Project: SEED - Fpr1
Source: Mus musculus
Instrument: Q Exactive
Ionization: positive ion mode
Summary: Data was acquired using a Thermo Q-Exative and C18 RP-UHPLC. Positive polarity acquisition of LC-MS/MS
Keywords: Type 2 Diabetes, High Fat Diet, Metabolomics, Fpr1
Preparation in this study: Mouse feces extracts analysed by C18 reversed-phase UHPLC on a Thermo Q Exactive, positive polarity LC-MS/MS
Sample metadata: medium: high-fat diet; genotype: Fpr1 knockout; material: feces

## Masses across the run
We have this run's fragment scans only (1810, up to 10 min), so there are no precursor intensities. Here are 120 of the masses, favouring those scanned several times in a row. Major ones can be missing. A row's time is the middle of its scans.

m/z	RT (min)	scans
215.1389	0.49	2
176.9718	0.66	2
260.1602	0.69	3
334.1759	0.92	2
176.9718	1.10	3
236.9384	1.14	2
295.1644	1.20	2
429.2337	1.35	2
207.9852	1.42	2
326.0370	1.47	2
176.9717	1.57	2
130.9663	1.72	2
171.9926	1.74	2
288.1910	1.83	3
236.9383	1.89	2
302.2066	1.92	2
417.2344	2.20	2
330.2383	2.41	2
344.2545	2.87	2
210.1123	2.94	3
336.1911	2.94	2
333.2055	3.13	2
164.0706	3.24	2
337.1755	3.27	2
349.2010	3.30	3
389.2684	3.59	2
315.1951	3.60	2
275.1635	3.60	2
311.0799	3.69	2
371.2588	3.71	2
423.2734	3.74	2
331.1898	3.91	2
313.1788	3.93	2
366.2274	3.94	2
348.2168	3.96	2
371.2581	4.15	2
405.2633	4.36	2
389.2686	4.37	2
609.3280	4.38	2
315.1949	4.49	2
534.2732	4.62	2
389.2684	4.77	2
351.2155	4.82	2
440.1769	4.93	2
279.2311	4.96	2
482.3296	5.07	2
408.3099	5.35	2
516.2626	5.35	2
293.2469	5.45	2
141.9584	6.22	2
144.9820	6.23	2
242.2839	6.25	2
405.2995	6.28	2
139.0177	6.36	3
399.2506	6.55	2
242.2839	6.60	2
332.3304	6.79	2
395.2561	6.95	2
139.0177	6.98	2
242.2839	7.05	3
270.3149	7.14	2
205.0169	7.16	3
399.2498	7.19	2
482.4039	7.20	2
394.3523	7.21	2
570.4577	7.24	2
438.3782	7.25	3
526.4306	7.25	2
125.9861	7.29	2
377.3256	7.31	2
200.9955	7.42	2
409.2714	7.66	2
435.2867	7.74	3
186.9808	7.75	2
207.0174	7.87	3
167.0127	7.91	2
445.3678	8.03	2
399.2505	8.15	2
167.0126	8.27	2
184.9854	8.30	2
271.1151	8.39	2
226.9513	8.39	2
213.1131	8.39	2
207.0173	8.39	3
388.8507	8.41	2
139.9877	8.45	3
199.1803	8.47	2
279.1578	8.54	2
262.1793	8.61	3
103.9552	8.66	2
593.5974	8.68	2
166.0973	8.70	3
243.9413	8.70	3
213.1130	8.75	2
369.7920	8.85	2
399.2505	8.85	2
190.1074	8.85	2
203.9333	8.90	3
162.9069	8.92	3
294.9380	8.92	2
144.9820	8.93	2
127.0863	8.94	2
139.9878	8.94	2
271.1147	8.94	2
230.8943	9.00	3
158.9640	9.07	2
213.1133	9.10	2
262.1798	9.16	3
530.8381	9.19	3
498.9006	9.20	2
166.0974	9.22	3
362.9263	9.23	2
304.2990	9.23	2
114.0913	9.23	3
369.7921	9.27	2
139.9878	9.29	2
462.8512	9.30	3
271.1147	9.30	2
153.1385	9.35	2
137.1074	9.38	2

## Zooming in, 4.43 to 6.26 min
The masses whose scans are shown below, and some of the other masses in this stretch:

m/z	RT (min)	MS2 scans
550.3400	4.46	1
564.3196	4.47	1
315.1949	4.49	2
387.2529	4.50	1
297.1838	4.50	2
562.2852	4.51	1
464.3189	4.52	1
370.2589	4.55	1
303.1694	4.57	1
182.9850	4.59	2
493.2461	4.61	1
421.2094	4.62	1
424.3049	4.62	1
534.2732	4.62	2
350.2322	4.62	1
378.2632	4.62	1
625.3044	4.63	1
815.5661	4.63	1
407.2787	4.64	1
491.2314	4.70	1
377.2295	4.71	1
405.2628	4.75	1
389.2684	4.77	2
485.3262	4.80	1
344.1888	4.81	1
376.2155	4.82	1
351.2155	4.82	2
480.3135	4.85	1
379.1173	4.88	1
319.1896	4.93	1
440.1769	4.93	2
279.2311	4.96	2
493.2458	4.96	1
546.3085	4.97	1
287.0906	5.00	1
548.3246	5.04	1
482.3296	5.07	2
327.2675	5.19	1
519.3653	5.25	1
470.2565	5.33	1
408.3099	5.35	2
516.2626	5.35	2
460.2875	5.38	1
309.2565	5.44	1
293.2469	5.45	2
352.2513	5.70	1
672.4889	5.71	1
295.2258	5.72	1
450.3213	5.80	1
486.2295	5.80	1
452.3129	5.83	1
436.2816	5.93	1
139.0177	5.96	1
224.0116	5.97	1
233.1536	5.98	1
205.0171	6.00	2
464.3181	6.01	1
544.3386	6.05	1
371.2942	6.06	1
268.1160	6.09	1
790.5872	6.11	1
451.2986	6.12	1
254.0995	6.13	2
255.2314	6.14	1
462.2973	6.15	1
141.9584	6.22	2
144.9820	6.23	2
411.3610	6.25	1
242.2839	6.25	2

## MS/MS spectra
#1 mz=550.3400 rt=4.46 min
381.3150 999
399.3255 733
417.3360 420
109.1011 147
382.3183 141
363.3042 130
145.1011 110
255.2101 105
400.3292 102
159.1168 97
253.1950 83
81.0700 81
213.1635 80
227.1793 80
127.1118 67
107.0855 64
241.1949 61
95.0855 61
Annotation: Likely formula C27H48O8S ([M+NH4]+, ion C27H52NO8S+).

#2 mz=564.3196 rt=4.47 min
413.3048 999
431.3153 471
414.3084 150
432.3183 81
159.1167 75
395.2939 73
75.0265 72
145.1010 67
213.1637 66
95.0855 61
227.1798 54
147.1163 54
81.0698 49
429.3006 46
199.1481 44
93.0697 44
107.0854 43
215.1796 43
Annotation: Likely formula C27H46O9S ([M+NH4]+, ion C27H50NO9S+).

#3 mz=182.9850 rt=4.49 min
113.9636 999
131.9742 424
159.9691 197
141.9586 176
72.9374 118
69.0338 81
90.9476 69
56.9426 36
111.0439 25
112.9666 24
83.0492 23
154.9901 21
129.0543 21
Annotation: Reads as inorganic or metal-containing ion. Estimated probability 0.80.

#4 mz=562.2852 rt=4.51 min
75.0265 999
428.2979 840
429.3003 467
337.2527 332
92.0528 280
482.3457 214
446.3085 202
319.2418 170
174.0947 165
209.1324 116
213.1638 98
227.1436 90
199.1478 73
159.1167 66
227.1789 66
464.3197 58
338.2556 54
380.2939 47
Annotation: Likely formula C27H47NO7S2 ([M+H]+, ion C27H48NO7S2+). Estimated probability 0.74. Class: Steroids and steroid derivatives.
Structure candidates for C27H47NO7S2 [M+H]+, most likely first:
12% CSCCNC(=O)CCC(C)C1CCC2C3C(O)CC4CC(OS(=O)(=O)O)CCC4(C)C3CC(O)C12C (in silico)
4% CSCCNC(=O)CCC(C)C1CCC2C3C(OS(=O)(=O)O)CC4CC(O)CCC4(C)C3CC(O)C12C (in silico)
84% something else
Peak assignments:
m/z 75.0265 C3H7S+
m/z 92.0528 C3H10NS+
m/z 159.1167 C12H15+
m/z 174.0947 C8H16NOS+
m/z 199.1478 C15H19+
m/z 209.1324 C16H17+
m/z 213.1638 C16H21+
m/z 227.1436 C16H19O+
m/z 227.1789 C17H23+
m/z 319.2418 C24H31+
m/z 337.2527 C24H33O+
m/z 380.2939 C26H38NO+
m/z 464.3197 C27H46NO3S+ (loss of H2O4S)
m/z 482.3457 C27H48NO6+ (loss of OS2)

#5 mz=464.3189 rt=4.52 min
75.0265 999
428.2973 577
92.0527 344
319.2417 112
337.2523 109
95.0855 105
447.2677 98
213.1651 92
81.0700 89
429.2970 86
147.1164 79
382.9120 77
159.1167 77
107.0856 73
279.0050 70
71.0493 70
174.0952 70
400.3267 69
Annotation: Tentatively CSCCNC(=O)CCC(C)C1CCC2C3C(O)CC4CC(O)CCC4(C)C3CC(O)C12C (C27H47NO4S, [M+H-H2O]+). A better scan would help confirm this. Estimated probability 0.54.
Structure candidates for C27H47NO4S [M+H-H2O]+, most likely first:
54% CSCCNC(=O)CCC(C)C1CCC2C3C(O)CC4CC(O)CCC4(C)C3CC(O)C12C
8% CSCCNC(=O)CCC(C)C1CCC2C3C(O)C(O)C4CC(O)CCC4(C)C3CCC12C
38% something else
Peak assignments:
m/z 71.0493 C4H7O+
m/z 75.0265 C3H7S+
m/z 81.0700 C6H9+
m/z 92.0527 C3H10NS+
m/z 95.0855 C7H11+
m/z 107.0856 C8H11+
m/z 147.1164 C11H15+
m/z 159.1167 C12H15+
m/z 174.0952 C8H16NOS+
m/z 319.2417 C24H31+
m/z 337.2523 C24H33O+
m/z 428.2973 C27H42NOS+ (loss of 2 H2O)

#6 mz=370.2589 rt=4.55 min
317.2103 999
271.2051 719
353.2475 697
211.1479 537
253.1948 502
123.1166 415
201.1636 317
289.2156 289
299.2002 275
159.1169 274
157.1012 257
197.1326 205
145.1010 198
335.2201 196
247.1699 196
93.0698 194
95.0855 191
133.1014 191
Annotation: Likely formula C20H32O5 ([M+NH4]+, ion C20H36NO5+). Estimated probability 0.90.
Peak assignments:
m/z 93.0698 C7H9+
m/z 95.0855 C7H11+
m/z 123.1166 C9H15+
m/z 133.1014 C10H13+
m/z 145.1010 C11H13+
m/z 157.1012 C12H13+
m/z 159.1169 C12H15+
m/z 197.1326 C15H17+
m/z 201.1636 C15H21+
m/z 253.1948 C19H25+
m/z 271.2051 C19H27O+
m/z 289.2156 C19H29O2+
m/z 299.2002 C20H27O2+
m/z 317.2103 C20H29O3+ (loss of 2 H2O + NH3)
m/z 335.2201 C20H31O4+ (loss of H2O + NH3)

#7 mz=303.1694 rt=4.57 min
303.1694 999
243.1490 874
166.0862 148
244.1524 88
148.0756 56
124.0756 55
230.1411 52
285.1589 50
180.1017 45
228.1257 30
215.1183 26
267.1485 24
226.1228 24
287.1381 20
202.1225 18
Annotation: Tentatively CCC1=C(C)C(=O)NC1=Cc1[nH]c(C)c(CCC(=O)O)c1C or a related isomer (C17H22N2O3, [M+H]+). Estimated probability 0.52. Class: Tetrapyrroles and derivatives.
Structure candidates for C17H22N2O3 [M+H]+, most likely first:
29% CCC1=C(C)C(=O)NC1=Cc1[nH]c(C)c(CCC(=O)O)c1C
5% CCC1=C(CC)C(=Cc2[nH]cc(CCC(=O)O)c2C)NC1=O
4% CCC1=C(C)C(=O)NC1=Cc1cc(C)c(CCCC(=O)O)[nH]1
62% something else
Peak assignments:
m/z 124.0756 C7H10NO+
m/z 148.0756 C9H10NO+
m/z 166.0862 C9H12NO2+
m/z 180.1017 C10H14NO2+
m/z 243.1490 C15H19N2O+ (loss of C2H4O2)
m/z 285.1589 C17H21N2O2+ (loss of H2O)
m/z 303.1694 C17H23N2O3+ (precursor)

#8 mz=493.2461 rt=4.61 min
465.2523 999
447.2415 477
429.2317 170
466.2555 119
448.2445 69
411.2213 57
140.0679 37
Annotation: Precursor loses CO to 465.2523, CH2O2 to 447.2415, CH2O2 + H2O to 429.2317.

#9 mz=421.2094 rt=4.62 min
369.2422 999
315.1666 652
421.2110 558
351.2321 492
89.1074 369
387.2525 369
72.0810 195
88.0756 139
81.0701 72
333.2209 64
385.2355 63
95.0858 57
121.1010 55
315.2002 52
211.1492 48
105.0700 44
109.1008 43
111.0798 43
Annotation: Best ion formula, uncertain: C23H30N2NaO4+. A better scan would help confirm this.

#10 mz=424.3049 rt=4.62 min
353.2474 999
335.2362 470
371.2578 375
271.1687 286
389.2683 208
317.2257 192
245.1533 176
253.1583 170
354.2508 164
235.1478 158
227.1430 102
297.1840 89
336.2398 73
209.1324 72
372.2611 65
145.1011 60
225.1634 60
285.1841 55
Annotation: Tentatively 7-Ketodeoxycholic acid, CC(CCC(=O)O)C1CCC2C3C(=O)CC4CC(O)CCC4(C)C3CC(O)C12C (C24H38O5, [M+NH4]+). Estimated probability 0.67.
Structure candidates for C24H38O5 [M+NH4]+, most likely first:
67% 7-Ketodeoxycholic acid, CC(CCC(=O)O)C1CCC2C3C(=O)CC4CC(O)CCC4(C)C3CC(O)C12C
33% something else
Peak assignments:
m/z 145.1011 C11H13+
m/z 209.1324 C16H17+
m/z 225.1634 C17H21+
m/z 227.1430 C16H19O+
m/z 335.2362 C24H31O+
m/z 353.2474 C24H33O2+
m/z 371.2578 C24H35O3+ (loss of 2 H2O + NH3)
m/z 389.2683 C24H37O4+ (loss of H2O + NH3)

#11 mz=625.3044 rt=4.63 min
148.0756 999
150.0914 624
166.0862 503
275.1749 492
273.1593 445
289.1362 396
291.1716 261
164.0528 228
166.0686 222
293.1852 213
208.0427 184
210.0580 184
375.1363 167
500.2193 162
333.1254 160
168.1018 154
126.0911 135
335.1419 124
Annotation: Likely formula C33H44N4O6S ([M+H]+, ion C33H45N4O6S+). Estimated probability 0.76.
Peak assignments:
m/z 126.0911 C7H12NO+
m/z 148.0756 C9H10NO+
m/z 150.0914 C9H12NO+
m/z 164.0528 C9H10NS+
m/z 166.0686 C9H12NS+
m/z 166.0862 C9H12NO2+
m/z 168.1018 C9H14NO2+
m/z 208.0427 C10H10NO2S+
m/z 210.0580 C10H12NO2S+
m/z 273.1593 C16H21N2O2+
m/z 275.1749 C16H23N2O2+
m/z 289.1362 C16H21N2OS+
m/z 293.1852 C16H25N2O3+
m/z 333.1254 C17H21N2O3S+
m/z 375.1363 C19H23N2O4S+
m/z 500.2193 C26H34N3O5S+

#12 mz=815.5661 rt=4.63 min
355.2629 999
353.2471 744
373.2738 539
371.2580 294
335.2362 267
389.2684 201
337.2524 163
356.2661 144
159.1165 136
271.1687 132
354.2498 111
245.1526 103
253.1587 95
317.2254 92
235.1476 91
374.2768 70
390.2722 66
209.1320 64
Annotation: Fragments with one fitting formula: 159.1165 C12H15+.

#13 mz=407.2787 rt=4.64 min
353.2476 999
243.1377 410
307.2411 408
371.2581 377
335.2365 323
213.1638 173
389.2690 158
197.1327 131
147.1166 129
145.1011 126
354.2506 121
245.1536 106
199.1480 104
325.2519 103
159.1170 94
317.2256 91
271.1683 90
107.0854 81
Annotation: Comes out with scan 10, and together they fit one molecule, C24H38O5, as [M+NH4]+ there and [M+H]+ here. From this scan alone: 3-alpha-7-beta-12-keto, C24H38O5, [M+H]+, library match (level 2). SMILES CC(CCC(=O)O)C1CCC2C3C(O)CC4CC(O)CCC4(C)C3CC(=O)C12C.
Peak assignments:
m/z 107.0854 C8H11+
m/z 145.1011 C11H13+
m/z 147.1166 C11H15+
m/z 159.1170 C12H15+
m/z 197.1327 C15H17+
m/z 199.1480 C15H19+
m/z 213.1638 C16H21+
m/z 245.1536 C16H21O2+
m/z 307.2411 C23H31+
m/z 317.2256 C24H29+
m/z 325.2519 C23H33O+
m/z 335.2365 C24H31O+
m/z 353.2476 C24H33O2+ (loss of 3 H2O)
m/z 371.2581 C24H35O3+ (loss of 2 H2O)
m/z 389.2690 C24H37O4+ (loss of H2O)

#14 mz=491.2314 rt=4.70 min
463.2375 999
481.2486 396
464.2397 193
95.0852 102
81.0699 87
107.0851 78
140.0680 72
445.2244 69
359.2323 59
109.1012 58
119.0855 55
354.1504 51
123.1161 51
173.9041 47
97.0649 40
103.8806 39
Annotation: Precursor loses CO to 463.2375. Fragments with one fitting formula: 123.1161 C9H15+, 119.0855 C9H11+, 109.1012 C8H13+, 107.0851 C8H11+, 95.0852 C7H11+, 81.0699 C6H9+.

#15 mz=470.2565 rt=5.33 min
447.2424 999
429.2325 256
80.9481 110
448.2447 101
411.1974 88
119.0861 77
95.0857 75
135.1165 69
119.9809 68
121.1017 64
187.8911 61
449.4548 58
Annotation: Fragments with one fitting formula: 135.1165 C10H15+, 121.1017 C9H13+, 119.0861 C9H11+, 95.0857 C7H11+.

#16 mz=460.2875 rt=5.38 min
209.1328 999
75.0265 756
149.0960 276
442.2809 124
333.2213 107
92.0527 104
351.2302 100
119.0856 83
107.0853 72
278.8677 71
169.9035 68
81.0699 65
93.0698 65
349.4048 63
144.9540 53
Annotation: Tentative formulas, best first: C27H42NO3S+, score 0.70. Top candidate: [M+H]+ of C27H41NO3S. Assuming C27H42NO3S+: peaks explained: 351.2302 C24H31O2+, 333.2213 C24H29O+, 209.1328 C16H17+, 149.0960 C10H13O+, 119.0856 C9H11+, 107.0853 C8H11+, 93.0698 C7H9+, 92.0527 C3H10NS+, 81.0699 C6H9+, 75.0265 C3H7S+.

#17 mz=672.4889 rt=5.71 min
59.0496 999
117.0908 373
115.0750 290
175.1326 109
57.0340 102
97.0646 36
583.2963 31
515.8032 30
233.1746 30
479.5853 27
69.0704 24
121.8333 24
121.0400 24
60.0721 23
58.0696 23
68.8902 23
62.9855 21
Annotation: Likely formula C33H66O12 ([M+NH4]+, ion C33H70NO12+). Estimated probability 0.96. Class: Organooxygen compounds.
Structure candidates for C33H66O12 [M+NH4]+, most likely first:
8% CC(O)COC(C)COC(C)COC(C)COC(C)COC(C)COC(C)COC(C)COC(C)COC(C)COCC1CO1 (in silico)
3% CC(CO)OCC(C)OCC(C)OCC(C)OCC(C)OCC(C)OCC(C)OCC(C)OCC(C)OCC(C)OCC1CO1 (in silico)
89% something else
Peak assignments:
m/z 57.0340 C3H5O+
m/z 59.0496 C3H7O+
m/z 115.0750 C6H11O2+
m/z 117.0908 C6H13O2+
m/z 175.1326 C9H19O3+

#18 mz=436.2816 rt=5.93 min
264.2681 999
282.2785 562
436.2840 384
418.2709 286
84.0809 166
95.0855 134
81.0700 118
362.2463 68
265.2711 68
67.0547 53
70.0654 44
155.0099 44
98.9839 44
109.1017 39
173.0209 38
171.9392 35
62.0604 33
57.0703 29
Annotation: Tentatively the lipid LPE O-16:2 (C21H42NO6P, [M+H]+). Estimated probability 0.70.
Peak assignments:
m/z 67.0547 C5H7+
m/z 70.0654 C4H8N+
m/z 81.0700 C6H9+
m/z 84.0809 C5H10N+
m/z 95.0855 C7H11+
m/z 98.9839 H4O4P+
m/z 155.0099 C3H8O5P+
m/z 264.2681 C18H34N+
m/z 282.2785 C18H36NO+
m/z 362.2463 C18H37NO4P+ (loss of C3H6O2)
m/z 418.2709 C21H41NO5P+ (loss of H2O)
m/z 436.2840 C21H43NO6P+ (precursor)

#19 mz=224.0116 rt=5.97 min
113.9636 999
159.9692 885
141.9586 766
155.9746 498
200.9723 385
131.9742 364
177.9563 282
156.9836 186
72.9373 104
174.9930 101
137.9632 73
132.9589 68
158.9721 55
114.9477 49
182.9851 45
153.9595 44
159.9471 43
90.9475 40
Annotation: Reads as inorganic or metal-containing ion. Estimated probability 0.80.

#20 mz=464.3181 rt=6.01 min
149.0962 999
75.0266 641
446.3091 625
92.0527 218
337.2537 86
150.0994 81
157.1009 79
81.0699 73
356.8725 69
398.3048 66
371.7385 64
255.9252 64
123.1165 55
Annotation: Best ion formula, uncertain: C21H47NNaO8+. This ion alone may not settle the call. Estimated probability 0.61.
Peak assignments:
m/z 81.0699 C6H9+
m/z 123.1165 C9H15+
m/z 149.0962 C10H13O+
m/z 157.1009 C12H13+
m/z 446.3091 C21H45NNaO7+ (loss of H2O)

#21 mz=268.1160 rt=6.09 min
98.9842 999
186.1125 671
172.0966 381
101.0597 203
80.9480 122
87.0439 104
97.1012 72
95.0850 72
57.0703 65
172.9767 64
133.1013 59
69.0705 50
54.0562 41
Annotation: Fragments with one fitting formula: 172.0966 C8H14NO3+, 101.0597 C5H9O2+, 97.1012 C7H13+, 95.0850 C7H11+, 87.0439 C4H7O2+, 57.0703 C4H9+.

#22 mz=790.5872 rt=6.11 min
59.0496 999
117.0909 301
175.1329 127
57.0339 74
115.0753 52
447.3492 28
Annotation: Likely CC(O)COC(C)COC(C)COC(C)COC(C)COC(C)COC(C)COC(C)COC(C)COC(C)COC(C)COC(C)COC(C)CO (C39H80O14, [M+NH4]+). Estimated probability 0.77.
Structure candidates for C39H80O14 [M+NH4]+, most likely first:
77% CC(O)COC(C)COC(C)COC(C)COC(C)COC(C)COC(C)COC(C)COC(C)COC(C)COC(C)COC(C)COC(C)CO
23% something else
Peak assignments:
m/z 57.0339 C3H5O+
m/z 59.0496 C3H7O+
m/z 115.0753 C6H11O2+
m/z 117.0909 C6H13O2+
m/z 175.1329 C9H19O3+

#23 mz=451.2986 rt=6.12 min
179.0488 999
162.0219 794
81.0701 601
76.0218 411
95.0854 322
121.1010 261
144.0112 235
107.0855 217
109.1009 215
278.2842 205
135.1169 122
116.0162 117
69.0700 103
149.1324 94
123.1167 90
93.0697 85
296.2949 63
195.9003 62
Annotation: Likely formula C25H42N2O3S ([M+H]+, ion C25H43N2O3S+). Estimated probability 0.77. Class: Carboxylic acids and derivatives.
Structure candidates for C25H42N2O3S [M+H]+, most likely first:
47% S-[(2E,6E,10E)-geranylgeranyl]-cysteinylglycine, CC(C)=CCCC(C)=CCCC(C)=CCCC(C)=CCSCC(N)C(=O)NCC(=O)O
53% something else
Peak assignments:
m/z 69.0700 C5H9+
m/z 76.0218 C2H6NS+
m/z 81.0701 C6H9+
m/z 93.0697 C7H9+
m/z 95.0854 C7H11+
m/z 107.0855 C8H11+
m/z 109.1009 C8H13+
m/z 116.0162 C4H6NOS+
m/z 121.1010 C9H13+
m/z 123.1167 C9H15+
m/z 135.1169 C10H15+
m/z 144.0112 C5H6NO2S+
m/z 149.1324 C11H17+
m/z 162.0219 C5H8NO3S+
m/z 278.2842 C19H36N+
m/z 296.2949 C19H38NO+

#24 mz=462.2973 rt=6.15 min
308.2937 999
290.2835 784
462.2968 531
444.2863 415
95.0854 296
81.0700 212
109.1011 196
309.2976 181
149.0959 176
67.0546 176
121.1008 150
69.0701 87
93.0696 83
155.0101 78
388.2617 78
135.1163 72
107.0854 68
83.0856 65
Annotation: Probably LPE O-18:3, C23H44NO6P, as [M+H]+. Estimated probability 0.84.
Peak assignments:
m/z 67.0546 C5H7+
m/z 69.0701 C5H9+
m/z 81.0700 C6H9+
m/z 83.0856 C6H11+
m/z 93.0696 C7H9+
m/z 95.0854 C7H11+
m/z 107.0854 C8H11+
m/z 109.1011 C8H13+
m/z 121.1008 C9H13+
m/z 135.1163 C10H15+
m/z 149.0959 C10H13O+
m/z 155.0101 C3H8O5P+
m/z 290.2835 C20H36N+
m/z 308.2937 C20H38NO+
m/z 388.2617 C20H39NO4P+ (loss of C3H6O2)
m/z 444.2863 C23H43NO5P+ (loss of H2O)
m/z 462.2968 C23H45NO6P+ (precursor)

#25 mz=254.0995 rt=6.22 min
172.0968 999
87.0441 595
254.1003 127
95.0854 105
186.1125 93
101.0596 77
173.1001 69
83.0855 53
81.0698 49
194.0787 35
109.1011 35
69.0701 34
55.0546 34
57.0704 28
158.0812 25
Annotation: Tentatively 2-[acetyl(2-acetyloxyethyl)amino]ethyl acetate, CC(=O)OCCN(CCOC(C)=O)C(C)=O (C10H17NO5, [M+Na]+). Estimated probability 0.63.
Structure candidates for C10H17NO5 [M+Na]+, most likely first:
63% 2-[acetyl(2-acetyloxyethyl)amino]ethyl acetate, CC(=O)OCCN(CCOC(C)=O)C(C)=O
37% something else
Peak assignments:
m/z 81.0698 C6H9+
m/z 83.0855 C6H11+
m/z 87.0441 C4H7O2+
m/z 95.0854 C7H11+
m/z 101.0596 C5H9O2+
m/z 172.0968 C8H14NO3+ (loss of C2H3NaO2)
m/z 186.1125 C9H16NO3+ (loss of CHNaO2)
m/z 254.1003 C10H17NNaO5+ (precursor)

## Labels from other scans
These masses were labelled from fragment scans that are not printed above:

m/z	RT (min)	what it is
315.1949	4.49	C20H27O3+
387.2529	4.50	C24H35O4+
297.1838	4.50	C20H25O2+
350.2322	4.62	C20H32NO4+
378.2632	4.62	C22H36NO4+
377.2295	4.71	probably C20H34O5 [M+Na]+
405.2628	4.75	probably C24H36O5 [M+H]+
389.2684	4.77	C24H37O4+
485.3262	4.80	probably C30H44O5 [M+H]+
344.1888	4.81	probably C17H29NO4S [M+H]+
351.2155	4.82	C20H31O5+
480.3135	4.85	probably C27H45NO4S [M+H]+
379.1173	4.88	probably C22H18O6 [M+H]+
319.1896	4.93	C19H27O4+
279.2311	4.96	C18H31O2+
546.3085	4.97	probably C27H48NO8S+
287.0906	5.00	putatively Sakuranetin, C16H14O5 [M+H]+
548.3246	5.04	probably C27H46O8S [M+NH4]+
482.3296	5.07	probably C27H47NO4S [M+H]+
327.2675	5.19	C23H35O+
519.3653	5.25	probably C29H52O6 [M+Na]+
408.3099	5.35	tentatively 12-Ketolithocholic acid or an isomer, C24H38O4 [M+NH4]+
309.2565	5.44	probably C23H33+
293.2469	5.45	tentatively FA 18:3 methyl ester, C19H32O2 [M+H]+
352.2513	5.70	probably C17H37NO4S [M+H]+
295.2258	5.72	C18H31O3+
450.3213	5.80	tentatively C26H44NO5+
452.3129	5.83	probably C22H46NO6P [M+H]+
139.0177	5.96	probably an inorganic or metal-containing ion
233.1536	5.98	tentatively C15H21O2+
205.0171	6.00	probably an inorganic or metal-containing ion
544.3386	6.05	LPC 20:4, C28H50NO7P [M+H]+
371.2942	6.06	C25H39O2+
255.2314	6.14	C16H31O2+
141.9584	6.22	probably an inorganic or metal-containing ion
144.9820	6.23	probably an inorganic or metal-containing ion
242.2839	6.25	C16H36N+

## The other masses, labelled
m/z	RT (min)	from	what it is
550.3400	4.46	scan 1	probably C27H48O8S [M+NH4]+
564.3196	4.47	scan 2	probably C27H46O9S [M+NH4]+
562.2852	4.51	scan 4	probably C27H47NO7S2 [M+H]+
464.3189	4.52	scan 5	tentatively CSCCNC(=O)CCC(C)C1CCC2C3C(O)CC4CC(O)CCC4(C)C3CC(O)C12C, C27H47NO4S [M+H-H2O]+
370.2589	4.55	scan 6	probably C20H32O5 [M+NH4]+
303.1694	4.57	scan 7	tentatively CCC1=C(C)C(=O)NC1=Cc1[nH]c(C)c(CCC(=O)O)c1C or an isomer, C17H22N2O3 [M+H]+
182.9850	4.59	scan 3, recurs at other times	probably an inorganic or metal-containing ion (perhaps background, or a peak's tail)
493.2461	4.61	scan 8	unassigned
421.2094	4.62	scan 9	tentatively C23H30N2NaO4+
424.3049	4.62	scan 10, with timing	tentatively 7-Ketodeoxycholic acid, C24H38O5 [M+NH4]+, though it may just be [M+NH4]+ of the molecule that gives 407.2787 (putatively 3-alpha-7-beta-12-keto)
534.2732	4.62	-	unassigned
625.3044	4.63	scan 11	probably C33H44N4O6S [M+H]+
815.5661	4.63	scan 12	unassigned
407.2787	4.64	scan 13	putatively 3-alpha-7-beta-12-keto, C24H38O5 [M+H]+
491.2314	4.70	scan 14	unassigned
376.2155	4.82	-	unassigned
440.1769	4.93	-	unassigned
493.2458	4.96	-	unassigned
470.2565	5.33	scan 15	unassigned
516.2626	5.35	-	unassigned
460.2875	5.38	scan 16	unassigned
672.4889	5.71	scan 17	probably C33H66O12 [M+NH4]+
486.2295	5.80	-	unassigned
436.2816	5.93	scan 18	tentatively LPE O-16:2, C21H42NO6P [M+H]+
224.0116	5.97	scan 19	probably an inorganic or metal-containing ion
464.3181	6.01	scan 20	tentatively C21H47NNaO8+
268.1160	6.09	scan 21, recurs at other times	unassigned (perhaps background, or a peak's tail)
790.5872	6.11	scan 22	likely CC(O)COC(C)COC(C)COC(C)COC(C)COC(C)COC(C)COC(C)COC(C)COC(C)COC(C)COC(C)COC(C)CO, C39H80O14 [M+NH4]+, usually a lab contaminant
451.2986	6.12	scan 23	probably C25H42N2O3S [M+H]+
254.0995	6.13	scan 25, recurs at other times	tentatively 2-[acetyl(2-acetyloxyethyl)amino]ethyl acetate, C10H17NO5 [M+Na]+, usually a lab contaminant (perhaps background, or a peak's tail)
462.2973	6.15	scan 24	likely LPE O-18:3, C23H44NO6P [M+H]+
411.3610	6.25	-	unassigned